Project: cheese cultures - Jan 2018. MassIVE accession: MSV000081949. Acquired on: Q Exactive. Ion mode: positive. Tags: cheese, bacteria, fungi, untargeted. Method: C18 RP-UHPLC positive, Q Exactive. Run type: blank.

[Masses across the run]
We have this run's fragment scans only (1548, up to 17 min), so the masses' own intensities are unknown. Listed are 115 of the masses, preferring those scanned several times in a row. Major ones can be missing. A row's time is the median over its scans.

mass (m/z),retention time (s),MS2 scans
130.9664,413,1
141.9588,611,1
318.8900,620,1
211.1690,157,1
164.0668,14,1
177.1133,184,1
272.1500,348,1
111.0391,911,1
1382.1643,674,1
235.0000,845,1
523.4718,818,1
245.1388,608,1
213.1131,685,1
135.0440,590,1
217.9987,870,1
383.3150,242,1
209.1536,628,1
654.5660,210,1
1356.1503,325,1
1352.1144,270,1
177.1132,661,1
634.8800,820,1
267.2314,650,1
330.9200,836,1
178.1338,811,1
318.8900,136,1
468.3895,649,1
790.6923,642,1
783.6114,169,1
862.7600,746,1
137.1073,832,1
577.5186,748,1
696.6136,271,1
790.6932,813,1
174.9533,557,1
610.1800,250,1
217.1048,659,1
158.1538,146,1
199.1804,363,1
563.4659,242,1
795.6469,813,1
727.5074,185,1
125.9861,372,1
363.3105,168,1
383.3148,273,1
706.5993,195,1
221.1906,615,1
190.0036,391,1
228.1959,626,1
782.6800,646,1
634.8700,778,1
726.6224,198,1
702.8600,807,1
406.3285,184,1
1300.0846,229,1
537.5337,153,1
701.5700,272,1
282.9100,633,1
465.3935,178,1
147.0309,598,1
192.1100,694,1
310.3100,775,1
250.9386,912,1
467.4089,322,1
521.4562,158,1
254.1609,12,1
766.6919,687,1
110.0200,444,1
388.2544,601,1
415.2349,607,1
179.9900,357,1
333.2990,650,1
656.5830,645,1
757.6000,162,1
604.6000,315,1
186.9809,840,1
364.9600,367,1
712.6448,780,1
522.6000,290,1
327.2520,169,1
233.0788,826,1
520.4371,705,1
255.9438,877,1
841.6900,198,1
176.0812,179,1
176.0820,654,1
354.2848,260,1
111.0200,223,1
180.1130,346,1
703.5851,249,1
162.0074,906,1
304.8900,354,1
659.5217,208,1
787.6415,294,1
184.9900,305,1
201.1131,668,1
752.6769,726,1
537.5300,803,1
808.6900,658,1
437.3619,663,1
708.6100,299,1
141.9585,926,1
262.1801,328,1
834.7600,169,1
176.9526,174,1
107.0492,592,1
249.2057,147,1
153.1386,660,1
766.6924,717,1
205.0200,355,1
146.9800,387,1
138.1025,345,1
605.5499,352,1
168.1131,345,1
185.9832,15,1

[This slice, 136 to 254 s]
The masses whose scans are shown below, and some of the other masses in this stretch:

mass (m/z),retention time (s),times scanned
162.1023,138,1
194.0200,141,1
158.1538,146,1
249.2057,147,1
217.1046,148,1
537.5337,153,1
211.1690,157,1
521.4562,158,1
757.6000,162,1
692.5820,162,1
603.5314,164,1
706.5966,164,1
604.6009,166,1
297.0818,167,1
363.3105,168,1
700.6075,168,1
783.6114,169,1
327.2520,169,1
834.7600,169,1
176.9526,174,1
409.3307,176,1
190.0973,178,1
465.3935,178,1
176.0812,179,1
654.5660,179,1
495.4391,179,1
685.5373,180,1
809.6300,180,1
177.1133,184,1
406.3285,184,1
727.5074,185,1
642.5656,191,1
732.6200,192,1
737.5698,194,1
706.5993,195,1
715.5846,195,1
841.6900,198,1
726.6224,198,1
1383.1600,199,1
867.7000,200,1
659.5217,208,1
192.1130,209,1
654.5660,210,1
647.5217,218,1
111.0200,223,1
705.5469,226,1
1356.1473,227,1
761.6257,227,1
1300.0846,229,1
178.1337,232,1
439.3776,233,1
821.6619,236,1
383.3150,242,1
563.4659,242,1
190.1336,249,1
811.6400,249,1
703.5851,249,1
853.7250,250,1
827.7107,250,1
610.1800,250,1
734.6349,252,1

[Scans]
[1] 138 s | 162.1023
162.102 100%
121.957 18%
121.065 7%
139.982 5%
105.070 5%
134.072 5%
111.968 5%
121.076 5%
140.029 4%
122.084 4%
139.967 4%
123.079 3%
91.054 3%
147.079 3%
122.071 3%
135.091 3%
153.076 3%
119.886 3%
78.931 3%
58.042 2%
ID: Ion formula probably C9H12N3+. The call may need more than this one scan.

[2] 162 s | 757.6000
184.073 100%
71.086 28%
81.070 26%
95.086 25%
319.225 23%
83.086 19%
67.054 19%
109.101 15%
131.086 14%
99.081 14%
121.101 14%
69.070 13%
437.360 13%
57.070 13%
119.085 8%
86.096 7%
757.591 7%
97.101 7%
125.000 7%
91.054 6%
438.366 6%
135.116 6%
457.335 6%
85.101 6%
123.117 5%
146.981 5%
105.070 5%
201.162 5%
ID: By mass alone: 131.086 C10H11+, 123.117 C9H15+, 121.101 C9H13+, 119.085 C9H11+, 109.101 C8H13+, 97.101 C7H13+, 95.086 C7H11+, 91.054 C7H7+, 86.096 C5H12N+, 85.101 C6H13+, 83.086 C6H11+, 81.070 C6H9+, 71.086 C5H11+, 69.070 C5H9+, 67.054 C5H7+, 57.070 C4H9+.

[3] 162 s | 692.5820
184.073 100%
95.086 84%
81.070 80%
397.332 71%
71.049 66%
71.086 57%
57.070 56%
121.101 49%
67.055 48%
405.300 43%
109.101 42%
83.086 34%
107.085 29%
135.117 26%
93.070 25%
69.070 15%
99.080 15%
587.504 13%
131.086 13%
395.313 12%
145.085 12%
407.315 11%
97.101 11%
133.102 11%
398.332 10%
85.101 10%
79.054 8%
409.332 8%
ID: By mass alone: 135.117 C10H15+, 133.102 C10H13+, 131.086 C10H11+, 121.101 C9H13+, 109.101 C8H13+, 107.085 C8H11+, 97.101 C7H13+, 95.086 C7H11+, 93.070 C7H9+, 85.101 C6H13+, 83.086 C6H11+, 81.070 C6H9+, 79.054 C6H7+, 71.086 C5H11+, 71.049 C4H7O+, 69.070 C5H9+, 67.055 C5H7+, 57.070 C4H9+.

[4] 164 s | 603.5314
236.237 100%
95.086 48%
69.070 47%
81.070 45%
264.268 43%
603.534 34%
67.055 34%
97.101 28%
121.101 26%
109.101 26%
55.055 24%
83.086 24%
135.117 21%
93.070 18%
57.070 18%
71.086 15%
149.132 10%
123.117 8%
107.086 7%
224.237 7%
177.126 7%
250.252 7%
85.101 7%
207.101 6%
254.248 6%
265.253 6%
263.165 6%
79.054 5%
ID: Composition C39H71O4+; not identified further. (p = 1.00). Class: Glycerolipids.
Peaks: m/z 55.055 C4H7+; m/z 57.070 C4H9+; m/z 67.055 C5H7+; m/z 69.070 C5H9+; m/z 71.086 C5H11+; m/z 79.054 C6H7+; m/z 81.070 C6H9+; m/z 83.086 C6H11+; m/z 85.101 C6H13+; m/z 93.070 C7H9+; m/z 95.086 C7H11+; m/z 97.101 C7H13+; m/z 107.086 C8H11+; m/z 109.101 C8H13+; m/z 121.101 C9H13+; m/z 123.117 C9H15+; m/z 135.117 C10H15+; m/z 149.132 C11H17+; m/z 177.126 C12H17O+; m/z 207.101 C12H15O3+; m/z 263.165 C16H23O3+; m/z 265.253 C18H33O+; m/z 603.534 C39H71O4+ (precursor)

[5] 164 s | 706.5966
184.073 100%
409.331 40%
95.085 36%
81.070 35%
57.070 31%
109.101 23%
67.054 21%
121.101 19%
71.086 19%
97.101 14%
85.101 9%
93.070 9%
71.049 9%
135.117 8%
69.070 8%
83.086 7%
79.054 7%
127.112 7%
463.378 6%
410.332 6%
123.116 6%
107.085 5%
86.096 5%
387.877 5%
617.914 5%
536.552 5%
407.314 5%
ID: By mass alone: 135.117 C10H15+, 123.116 C9H15+, 121.101 C9H13+, 109.101 C8H13+, 107.085 C8H11+, 97.101 C7H13+, 95.085 C7H11+, 93.070 C7H9+, 86.096 C5H12N+, 85.101 C6H13+, 83.086 C6H11+, 81.070 C6H9+, 79.054 C6H7+, 71.086 C5H11+, 71.049 C4H7O+, 69.070 C5H9+, 67.054 C5H7+, 57.070 C4H9+.

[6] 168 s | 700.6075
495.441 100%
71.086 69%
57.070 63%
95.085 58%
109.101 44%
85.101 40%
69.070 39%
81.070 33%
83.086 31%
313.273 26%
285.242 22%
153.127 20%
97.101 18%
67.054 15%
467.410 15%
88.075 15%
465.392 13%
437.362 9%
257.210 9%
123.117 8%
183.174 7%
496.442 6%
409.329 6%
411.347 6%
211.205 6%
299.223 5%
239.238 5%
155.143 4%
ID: Ion formula probably C41H82NO7+.
Peaks: m/z 57.070 C4H9+; m/z 67.054 C5H7+; m/z 69.070 C5H9+; m/z 71.086 C5H11+; m/z 81.070 C6H9+; m/z 83.086 C6H11+; m/z 85.101 C6H13+; m/z 95.085 C7H11+; m/z 97.101 C7H13+; m/z 109.101 C8H13+; m/z 123.117 C9H15+; m/z 153.127 C10H17O+; m/z 155.143 C10H19O+; m/z 183.174 C12H23O+; m/z 211.205 C14H27O+; m/z 239.238 C16H31O+; m/z 257.210 C15H29O3+; m/z 285.242 C17H33O3+; m/z 299.223 C17H31O4+; m/z 313.273 C19H37O3+; m/z 411.347 C25H47O4+; m/z 467.410 C29H55O4+; m/z 495.441 C31H59O4+

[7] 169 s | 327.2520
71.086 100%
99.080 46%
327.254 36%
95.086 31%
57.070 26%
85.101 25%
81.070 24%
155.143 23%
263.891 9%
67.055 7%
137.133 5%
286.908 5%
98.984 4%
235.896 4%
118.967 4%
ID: Ion formula probably C19H35O4+. (p = 0.84).
Peaks: m/z 57.070 C4H9+; m/z 67.055 C5H7+; m/z 71.086 C5H11+; m/z 81.070 C6H9+; m/z 85.101 C6H13+; m/z 95.086 C7H11+; m/z 99.080 C6H11O+; m/z 137.133 C10H17+ loss of C9H18O4; m/z 155.143 C10H19O+ loss of C9H16O3; m/z 327.254 C19H35O4+ (precursor)

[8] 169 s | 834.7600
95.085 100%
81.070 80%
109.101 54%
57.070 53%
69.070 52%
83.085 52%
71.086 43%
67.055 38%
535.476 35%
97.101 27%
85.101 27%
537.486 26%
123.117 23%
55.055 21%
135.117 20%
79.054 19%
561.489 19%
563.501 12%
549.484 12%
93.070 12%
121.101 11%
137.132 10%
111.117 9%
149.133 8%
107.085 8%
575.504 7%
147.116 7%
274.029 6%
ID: Ion formula probably C52H100NO6+.
Peaks: m/z 55.055 C4H7+; m/z 57.070 C4H9+; m/z 67.055 C5H7+; m/z 69.070 C5H9+; m/z 71.086 C5H11+; m/z 79.054 C6H7+; m/z 81.070 C6H9+; m/z 83.085 C6H11+; m/z 85.101 C6H13+; m/z 93.070 C7H9+; m/z 95.085 C7H11+; m/z 97.101 C7H13+; m/z 107.085 C8H11+; m/z 109.101 C8H13+; m/z 111.117 C8H15+; m/z 121.101 C9H13+; m/z 123.117 C9H15+; m/z 135.117 C10H15+; m/z 137.132 C10H17+; m/z 147.116 C11H15+; m/z 149.133 C11H17+; m/z 537.486 C34H65O4+; m/z 549.484 C35H65O4+; m/z 561.489 C36H65O4+; m/z 563.501 C36H67O4+; m/z 575.504 C37H67O4+

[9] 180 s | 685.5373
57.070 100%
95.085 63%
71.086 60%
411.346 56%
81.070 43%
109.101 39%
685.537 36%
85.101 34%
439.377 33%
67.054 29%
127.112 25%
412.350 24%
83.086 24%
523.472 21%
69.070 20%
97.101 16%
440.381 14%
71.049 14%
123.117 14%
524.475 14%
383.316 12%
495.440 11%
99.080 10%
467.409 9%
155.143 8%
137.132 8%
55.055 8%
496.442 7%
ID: C41H74NaO6+; most likely C41H74O6 as [M+Na]+. No structure assigned. (p = 0.81). Class: Glycerolipids.
Peaks: m/z 55.055 C4H7+; m/z 57.070 C4H9+; m/z 67.054 C5H7+; m/z 69.070 C5H9+; m/z 71.049 C4H7O+; m/z 71.086 C5H11+; m/z 81.070 C6H9+; m/z 83.086 C6H11+; m/z 85.101 C6H13+; m/z 95.085 C7H11+; m/z 97.101 C7H13+; m/z 99.080 C6H11O+; m/z 109.101 C8H13+; m/z 123.117 C9H15+; m/z 127.112 C8H15O+; m/z 137.132 C10H17+; m/z 155.143 C10H19O+; m/z 383.316 C23H43O4+; m/z 685.537 C41H74NaO6+ (precursor)

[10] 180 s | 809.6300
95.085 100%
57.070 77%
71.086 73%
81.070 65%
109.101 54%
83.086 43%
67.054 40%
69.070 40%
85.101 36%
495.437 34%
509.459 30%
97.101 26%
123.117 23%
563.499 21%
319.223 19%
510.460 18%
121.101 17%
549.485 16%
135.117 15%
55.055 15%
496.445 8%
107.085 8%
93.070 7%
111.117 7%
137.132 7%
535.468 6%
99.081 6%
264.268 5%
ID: By mass alone: 137.132 C10H17+, 135.117 C10H15+, 123.117 C9H15+, 121.101 C9H13+, 111.117 C8H15+, 109.101 C8H13+, 107.085 C8H11+, 97.101 C7H13+, 95.085 C7H11+, 93.070 C7H9+, 85.101 C6H13+, 83.086 C6H11+, 81.070 C6H9+, 71.086 C5H11+, 69.070 C5H9+, 67.054 C5H7+, 57.070 C4H9+, 55.055 C4H7+.

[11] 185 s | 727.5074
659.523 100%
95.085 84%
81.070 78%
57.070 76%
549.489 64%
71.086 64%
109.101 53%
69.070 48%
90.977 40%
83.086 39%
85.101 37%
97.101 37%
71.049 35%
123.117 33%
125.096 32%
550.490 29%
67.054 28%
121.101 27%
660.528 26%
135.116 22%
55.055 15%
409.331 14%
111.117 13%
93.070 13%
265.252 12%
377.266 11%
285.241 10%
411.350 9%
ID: By mass alone: 135.116 C10H15+, 123.117 C9H15+, 121.101 C9H13+, 111.117 C8H15+, 109.101 C8H13+, 97.101 C7H13+, 95.085 C7H11+, 93.070 C7H9+, 85.101 C6H13+, 83.086 C6H11+, 81.070 C6H9+, 71.086 C5H11+, 71.049 C4H7O+, 69.070 C5H9+, 67.054 C5H7+, 57.070 C4H9+, 55.055 C4H7+.

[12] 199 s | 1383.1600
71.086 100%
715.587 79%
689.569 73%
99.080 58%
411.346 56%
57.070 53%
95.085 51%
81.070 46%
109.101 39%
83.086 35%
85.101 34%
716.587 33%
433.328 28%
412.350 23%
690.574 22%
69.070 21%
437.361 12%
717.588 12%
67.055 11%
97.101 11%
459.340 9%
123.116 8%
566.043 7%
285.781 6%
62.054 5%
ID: By mass alone: 123.116 C9H15+, 109.101 C8H13+, 97.101 C7H13+, 95.085 C7H11+, 85.101 C6H13+, 83.086 C6H11+, 81.070 C6H9+, 71.086 C5H11+, 69.070 C5H9+, 67.055 C5H7+, 57.070 C4H9+.

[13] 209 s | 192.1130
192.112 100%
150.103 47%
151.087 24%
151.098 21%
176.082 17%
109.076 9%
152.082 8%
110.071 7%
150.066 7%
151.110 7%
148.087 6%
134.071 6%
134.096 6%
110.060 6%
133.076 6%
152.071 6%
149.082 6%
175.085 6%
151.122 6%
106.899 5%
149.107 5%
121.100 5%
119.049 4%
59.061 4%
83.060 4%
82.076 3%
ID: Precursor loses NH3 to 175.085, C2H2O to 150.103, C3H6 to 150.066, HNCO to 149.107. By mass alone: 149.107 C9H13N2+, 134.096 C9H12N+, 134.071 C7H8N3+, 133.076 C8H9N2+, 109.076 C6H9N2+, 83.060 C4H7N2+, 59.061 C2H7N2+.

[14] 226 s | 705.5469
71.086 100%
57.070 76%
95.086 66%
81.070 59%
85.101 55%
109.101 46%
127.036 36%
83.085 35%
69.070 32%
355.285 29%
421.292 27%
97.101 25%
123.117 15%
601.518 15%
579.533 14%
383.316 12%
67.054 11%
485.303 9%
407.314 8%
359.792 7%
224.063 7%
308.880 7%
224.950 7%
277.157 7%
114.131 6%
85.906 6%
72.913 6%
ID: Ion formula probably C41H78KO6+.
Peaks: m/z 57.070 C4H9+; m/z 67.054 C5H7+; m/z 69.070 C5H9+; m/z 71.086 C5H11+; m/z 81.070 C6H9+; m/z 83.085 C6H11+; m/z 85.101 C6H13+; m/z 95.086 C7H11+; m/z 97.101 C7H13+; m/z 109.101 C8H13+; m/z 123.117 C9H15+; m/z 277.157 C15H26KO2+; m/z 355.285 C21H39O4+; m/z 383.316 C23H43O4+; m/z 407.314 C25H43O4+; m/z 579.533 C37H71O4+ loss of C4H7KO2; m/z 601.518 C39H69O4+

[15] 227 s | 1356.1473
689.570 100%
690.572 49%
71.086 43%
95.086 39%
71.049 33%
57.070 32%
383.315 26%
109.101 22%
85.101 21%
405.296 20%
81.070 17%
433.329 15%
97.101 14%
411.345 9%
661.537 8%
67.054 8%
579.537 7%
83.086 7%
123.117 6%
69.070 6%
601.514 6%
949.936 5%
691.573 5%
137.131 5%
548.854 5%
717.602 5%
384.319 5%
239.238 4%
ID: Composition C82H156NaO12+; not identified further. (p = 0.98). Class: Glycerolipids. This ion alone may not settle the call.
Peaks: m/z 57.070 C4H9+; m/z 67.054 C5H7+; m/z 69.070 C5H9+; m/z 71.049 C4H7O+; m/z 71.086 C5H11+; m/z 81.070 C6H9+; m/z 83.086 C6H11+; m/z 85.101 C6H13+; m/z 95.086 C7H11+; m/z 97.101 C7H13+; m/z 109.101 C8H13+; m/z 123.117 C9H15+; m/z 137.131 C10H17+; m/z 239.238 C16H31O+; m/z 405.296 C23H42NaO4+; m/z 949.936 C65H121O3+

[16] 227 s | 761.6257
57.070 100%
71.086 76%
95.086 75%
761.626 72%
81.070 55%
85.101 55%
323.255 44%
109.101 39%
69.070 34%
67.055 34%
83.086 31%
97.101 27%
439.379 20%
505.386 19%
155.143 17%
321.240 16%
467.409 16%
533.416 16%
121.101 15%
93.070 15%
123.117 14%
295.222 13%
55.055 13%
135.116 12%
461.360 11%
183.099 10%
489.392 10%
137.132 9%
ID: By mass alone: 137.132 C10H17+, 135.116 C10H15+, 123.117 C9H15+, 121.101 C9H13+, 109.101 C8H13+, 97.101 C7H13+, 95.086 C7H11+, 93.070 C7H9+, 85.101 C6H13+, 83.086 C6H11+, 81.070 C6H9+, 71.086 C5H11+, 69.070 C5H9+, 67.055 C5H7+, 57.070 C4H9+, 55.055 C4H7+.

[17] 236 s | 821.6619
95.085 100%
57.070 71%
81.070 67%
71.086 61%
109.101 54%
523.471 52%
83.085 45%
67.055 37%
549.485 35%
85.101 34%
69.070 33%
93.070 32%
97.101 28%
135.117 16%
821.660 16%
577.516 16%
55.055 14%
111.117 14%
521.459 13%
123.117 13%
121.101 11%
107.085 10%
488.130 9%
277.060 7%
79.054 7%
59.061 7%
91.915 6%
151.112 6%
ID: Ion formula probably C51H90NaO6+.
Peaks: m/z 55.055 C4H7+; m/z 57.070 C4H9+; m/z 67.055 C5H7+; m/z 69.070 C5H9+; m/z 71.086 C5H11+; m/z 79.054 C6H7+; m/z 81.070 C6H9+; m/z 83.085 C6H11+; m/z 85.101 C6H13+; m/z 93.070 C7H9+; m/z 95.085 C7H11+; m/z 97.101 C7H13+; m/z 107.085 C8H11+; m/z 109.101 C8H13+; m/z 111.117 C8H15+; m/z 121.101 C9H13+; m/z 123.117 C9H15+; m/z 135.117 C10H15+; m/z 151.112 C10H15O+; m/z 521.459 C33H61O4+; m/z 821.660 C51H90NaO6+ (precursor)

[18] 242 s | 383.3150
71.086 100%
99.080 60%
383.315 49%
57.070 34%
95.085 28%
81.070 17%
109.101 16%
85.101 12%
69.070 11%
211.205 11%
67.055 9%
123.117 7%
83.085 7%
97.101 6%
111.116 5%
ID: C23H43O4+; most likely C23H44O5 as [M+H-H2O]+. No structure assigned. (p = 0.72). Class: Glycerolipids.
Peaks: m/z 57.070 C4H9+; m/z 67.055 C5H7+; m/z 69.070 C5H9+; m/z 71.086 C5H11+; m/z 81.070 C6H9+; m/z 83.085 C6H11+; m/z 85.101 C6H13+; m/z 95.085 C7H11+; m/z 97.101 C7H13+; m/z 99.080 C6H11O+; m/z 109.101 C8H13+; m/z 111.116 C8H15+; m/z 123.117 C9H15+; m/z 211.205 C14H27O+ loss of C9H16O3; m/z 383.315 C23H43O4+ (precursor)

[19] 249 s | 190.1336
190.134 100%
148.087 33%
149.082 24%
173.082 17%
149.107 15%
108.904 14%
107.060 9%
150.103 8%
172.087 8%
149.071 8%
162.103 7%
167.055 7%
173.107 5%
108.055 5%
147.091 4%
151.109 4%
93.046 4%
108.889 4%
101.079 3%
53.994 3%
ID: Ion formula probably C11H16N3+.

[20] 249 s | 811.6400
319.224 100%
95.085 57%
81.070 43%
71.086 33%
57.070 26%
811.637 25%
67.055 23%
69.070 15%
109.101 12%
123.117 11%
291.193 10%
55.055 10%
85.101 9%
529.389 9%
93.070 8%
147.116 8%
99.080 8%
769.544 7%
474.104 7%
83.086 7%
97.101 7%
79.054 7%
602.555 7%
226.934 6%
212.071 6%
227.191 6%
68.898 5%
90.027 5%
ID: By mass alone: 147.116 C11H15+, 123.117 C9H15+, 109.101 C8H13+, 97.101 C7H13+, 95.085 C7H11+, 93.070 C7H9+, 85.101 C6H13+, 83.086 C6H11+, 81.070 C6H9+, 79.054 C6H7+, 71.086 C5H11+, 69.070 C5H9+, 67.055 C5H7+, 57.070 C4H9+, 55.055 C4H7+.

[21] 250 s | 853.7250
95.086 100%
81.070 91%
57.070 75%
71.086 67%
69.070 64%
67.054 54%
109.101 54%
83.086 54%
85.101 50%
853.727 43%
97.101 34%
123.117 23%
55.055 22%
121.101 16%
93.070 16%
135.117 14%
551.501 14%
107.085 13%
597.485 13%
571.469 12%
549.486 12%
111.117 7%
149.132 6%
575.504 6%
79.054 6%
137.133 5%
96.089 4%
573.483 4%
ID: C53H98NaO6+; most likely C53H98O6 as [M+Na]+. No structure assigned. (p = 0.72). Class: Glycerolipids.
Peaks: m/z 55.055 C4H7+; m/z 57.070 C4H9+; m/z 67.054 C5H7+; m/z 69.070 C5H9+; m/z 71.086 C5H11+; m/z 79.054 C6H7+; m/z 81.070 C6H9+; m/z 83.086 C6H11+; m/z 85.101 C6H13+; m/z 93.070 C7H9+; m/z 95.086 C7H11+; m/z 97.101 C7H13+; m/z 107.085 C8H11+; m/z 109.101 C8H13+; m/z 111.117 C8H15+; m/z 121.101 C9H13+; m/z 123.117 C9H15+; m/z 135.117 C10H15+; m/z 137.133 C10H17+; m/z 149.132 C11H17+; m/z 573.483 C35H66NaO4+; m/z 597.485 C37H66NaO4+; m/z 853.727 C53H98NaO6+ (precursor)

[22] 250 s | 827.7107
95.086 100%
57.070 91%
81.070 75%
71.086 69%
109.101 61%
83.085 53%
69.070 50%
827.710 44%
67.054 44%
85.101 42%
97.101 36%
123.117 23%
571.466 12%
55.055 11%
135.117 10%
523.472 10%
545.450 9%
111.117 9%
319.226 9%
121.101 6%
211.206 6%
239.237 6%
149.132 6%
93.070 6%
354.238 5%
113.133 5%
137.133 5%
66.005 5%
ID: C51H96NaO6+; most likely C51H96O6 as [M+Na]+. No structure assigned. (p = 0.86). Class: Glycerolipids.
Peaks: m/z 55.055 C4H7+; m/z 57.070 C4H9+; m/z 67.054 C5H7+; m/z 69.070 C5H9+; m/z 71.086 C5H11+; m/z 81.070 C6H9+; m/z 83.085 C6H11+; m/z 85.101 C6H13+; m/z 93.070 C7H9+; m/z 95.086 C7H11+; m/z 97.101 C7H13+; m/z 109.101 C8H13+; m/z 111.117 C8H15+; m/z 113.133 C8H17+; m/z 121.101 C9H13+; m/z 123.117 C9H15+; m/z 135.117 C10H15+; m/z 137.133 C10H17+; m/z 149.132 C11H17+; m/z 211.206 C14H27O+; m/z 239.237 C16H31O+; m/z 571.466 C35H64NaO4+; m/z 827.710 C51H96NaO6+ (precursor)

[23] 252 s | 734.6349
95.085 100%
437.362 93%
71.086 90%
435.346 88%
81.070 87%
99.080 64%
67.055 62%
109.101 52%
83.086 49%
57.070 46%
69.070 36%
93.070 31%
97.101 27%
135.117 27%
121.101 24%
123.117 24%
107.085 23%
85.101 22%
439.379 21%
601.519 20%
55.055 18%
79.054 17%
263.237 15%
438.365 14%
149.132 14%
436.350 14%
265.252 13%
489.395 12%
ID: By mass alone: 149.132 C11H17+, 135.117 C10H15+, 123.117 C9H15+, 121.101 C9H13+, 109.101 C8H13+, 107.085 C8H11+, 97.101 C7H13+, 95.085 C7H11+, 93.070 C7H9+, 85.101 C6H13+, 83.086 C6H11+, 81.070 C6H9+, 79.054 C6H7+, 71.086 C5H11+, 69.070 C5H9+, 67.055 C5H7+, 57.070 C4H9+, 55.055 C4H7+.

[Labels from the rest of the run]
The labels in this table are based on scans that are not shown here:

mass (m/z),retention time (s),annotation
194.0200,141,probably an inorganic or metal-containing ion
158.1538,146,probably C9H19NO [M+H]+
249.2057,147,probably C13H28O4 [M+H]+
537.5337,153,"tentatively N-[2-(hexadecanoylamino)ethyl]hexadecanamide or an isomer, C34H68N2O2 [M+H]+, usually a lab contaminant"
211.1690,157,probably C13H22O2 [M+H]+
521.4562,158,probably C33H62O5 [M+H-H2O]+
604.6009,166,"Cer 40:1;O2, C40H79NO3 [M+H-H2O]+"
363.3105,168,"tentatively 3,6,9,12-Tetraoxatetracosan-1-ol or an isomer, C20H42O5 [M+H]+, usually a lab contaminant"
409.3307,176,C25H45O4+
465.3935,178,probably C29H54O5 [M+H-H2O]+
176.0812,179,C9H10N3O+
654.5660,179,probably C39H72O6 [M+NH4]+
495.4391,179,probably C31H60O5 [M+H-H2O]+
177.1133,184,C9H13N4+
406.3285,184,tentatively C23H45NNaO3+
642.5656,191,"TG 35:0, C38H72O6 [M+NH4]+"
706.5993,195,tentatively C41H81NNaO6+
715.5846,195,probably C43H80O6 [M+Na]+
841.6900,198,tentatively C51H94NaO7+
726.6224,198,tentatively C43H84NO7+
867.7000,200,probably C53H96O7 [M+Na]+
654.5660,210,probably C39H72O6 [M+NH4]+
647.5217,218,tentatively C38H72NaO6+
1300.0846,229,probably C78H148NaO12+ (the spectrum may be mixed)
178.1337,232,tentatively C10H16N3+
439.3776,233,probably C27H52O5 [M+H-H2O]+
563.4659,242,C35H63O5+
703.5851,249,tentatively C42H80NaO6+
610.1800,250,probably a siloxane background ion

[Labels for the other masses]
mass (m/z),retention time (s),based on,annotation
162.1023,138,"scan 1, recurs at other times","tentatively C9H12N3+ (perhaps background, or a peak's tail)"
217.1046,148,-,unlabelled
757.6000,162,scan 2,unlabelled
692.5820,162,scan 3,unlabelled
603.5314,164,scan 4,C39H71O4+
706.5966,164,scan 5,unlabelled
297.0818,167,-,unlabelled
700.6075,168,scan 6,tentatively C41H82NO7+
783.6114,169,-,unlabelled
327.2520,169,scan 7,tentatively C19H35O4+
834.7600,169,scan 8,tentatively C52H100NO6+
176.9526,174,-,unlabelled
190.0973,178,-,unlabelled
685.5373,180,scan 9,probably C41H74O6 [M+Na]+
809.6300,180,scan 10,unlabelled
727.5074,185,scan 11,unlabelled
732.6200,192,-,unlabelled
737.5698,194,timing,probably [M+2Na-H]+ of the molecule that gives 715.5846 (C43H80O6)
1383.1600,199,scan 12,unlabelled
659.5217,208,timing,probably [M+Na]+ of the molecule that gives 654.5660 (C39H72O6)
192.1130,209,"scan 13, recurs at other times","unlabelled (perhaps background, or a peak's tail)"
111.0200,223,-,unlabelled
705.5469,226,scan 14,tentatively C41H78KO6+
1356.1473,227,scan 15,probably C82H156NaO12+
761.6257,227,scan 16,unlabelled
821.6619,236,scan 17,tentatively C51H90NaO6+
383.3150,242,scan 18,probably C23H44O5 [M+H-H2O]+
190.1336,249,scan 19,tentatively C11H16N3+
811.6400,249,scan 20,unlabelled
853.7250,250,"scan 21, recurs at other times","probably C53H98O6 [M+Na]+ (perhaps background, or a peak's tail)"
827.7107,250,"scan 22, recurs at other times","probably C51H96O6 [M+Na]+ (perhaps background, or a peak's tail)"
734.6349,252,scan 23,unlabelled

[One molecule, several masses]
- At 195 s, 2 masses probably come from one molecule, C43H80O6: 715.5846 [M+Na]+ and 737.5698 [M+2Na-H]+.
- At 210 s, 2 masses probably come from one molecule, C39H72O6: 654.5660 [M+NH4]+ and 659.5217 [M+Na]+.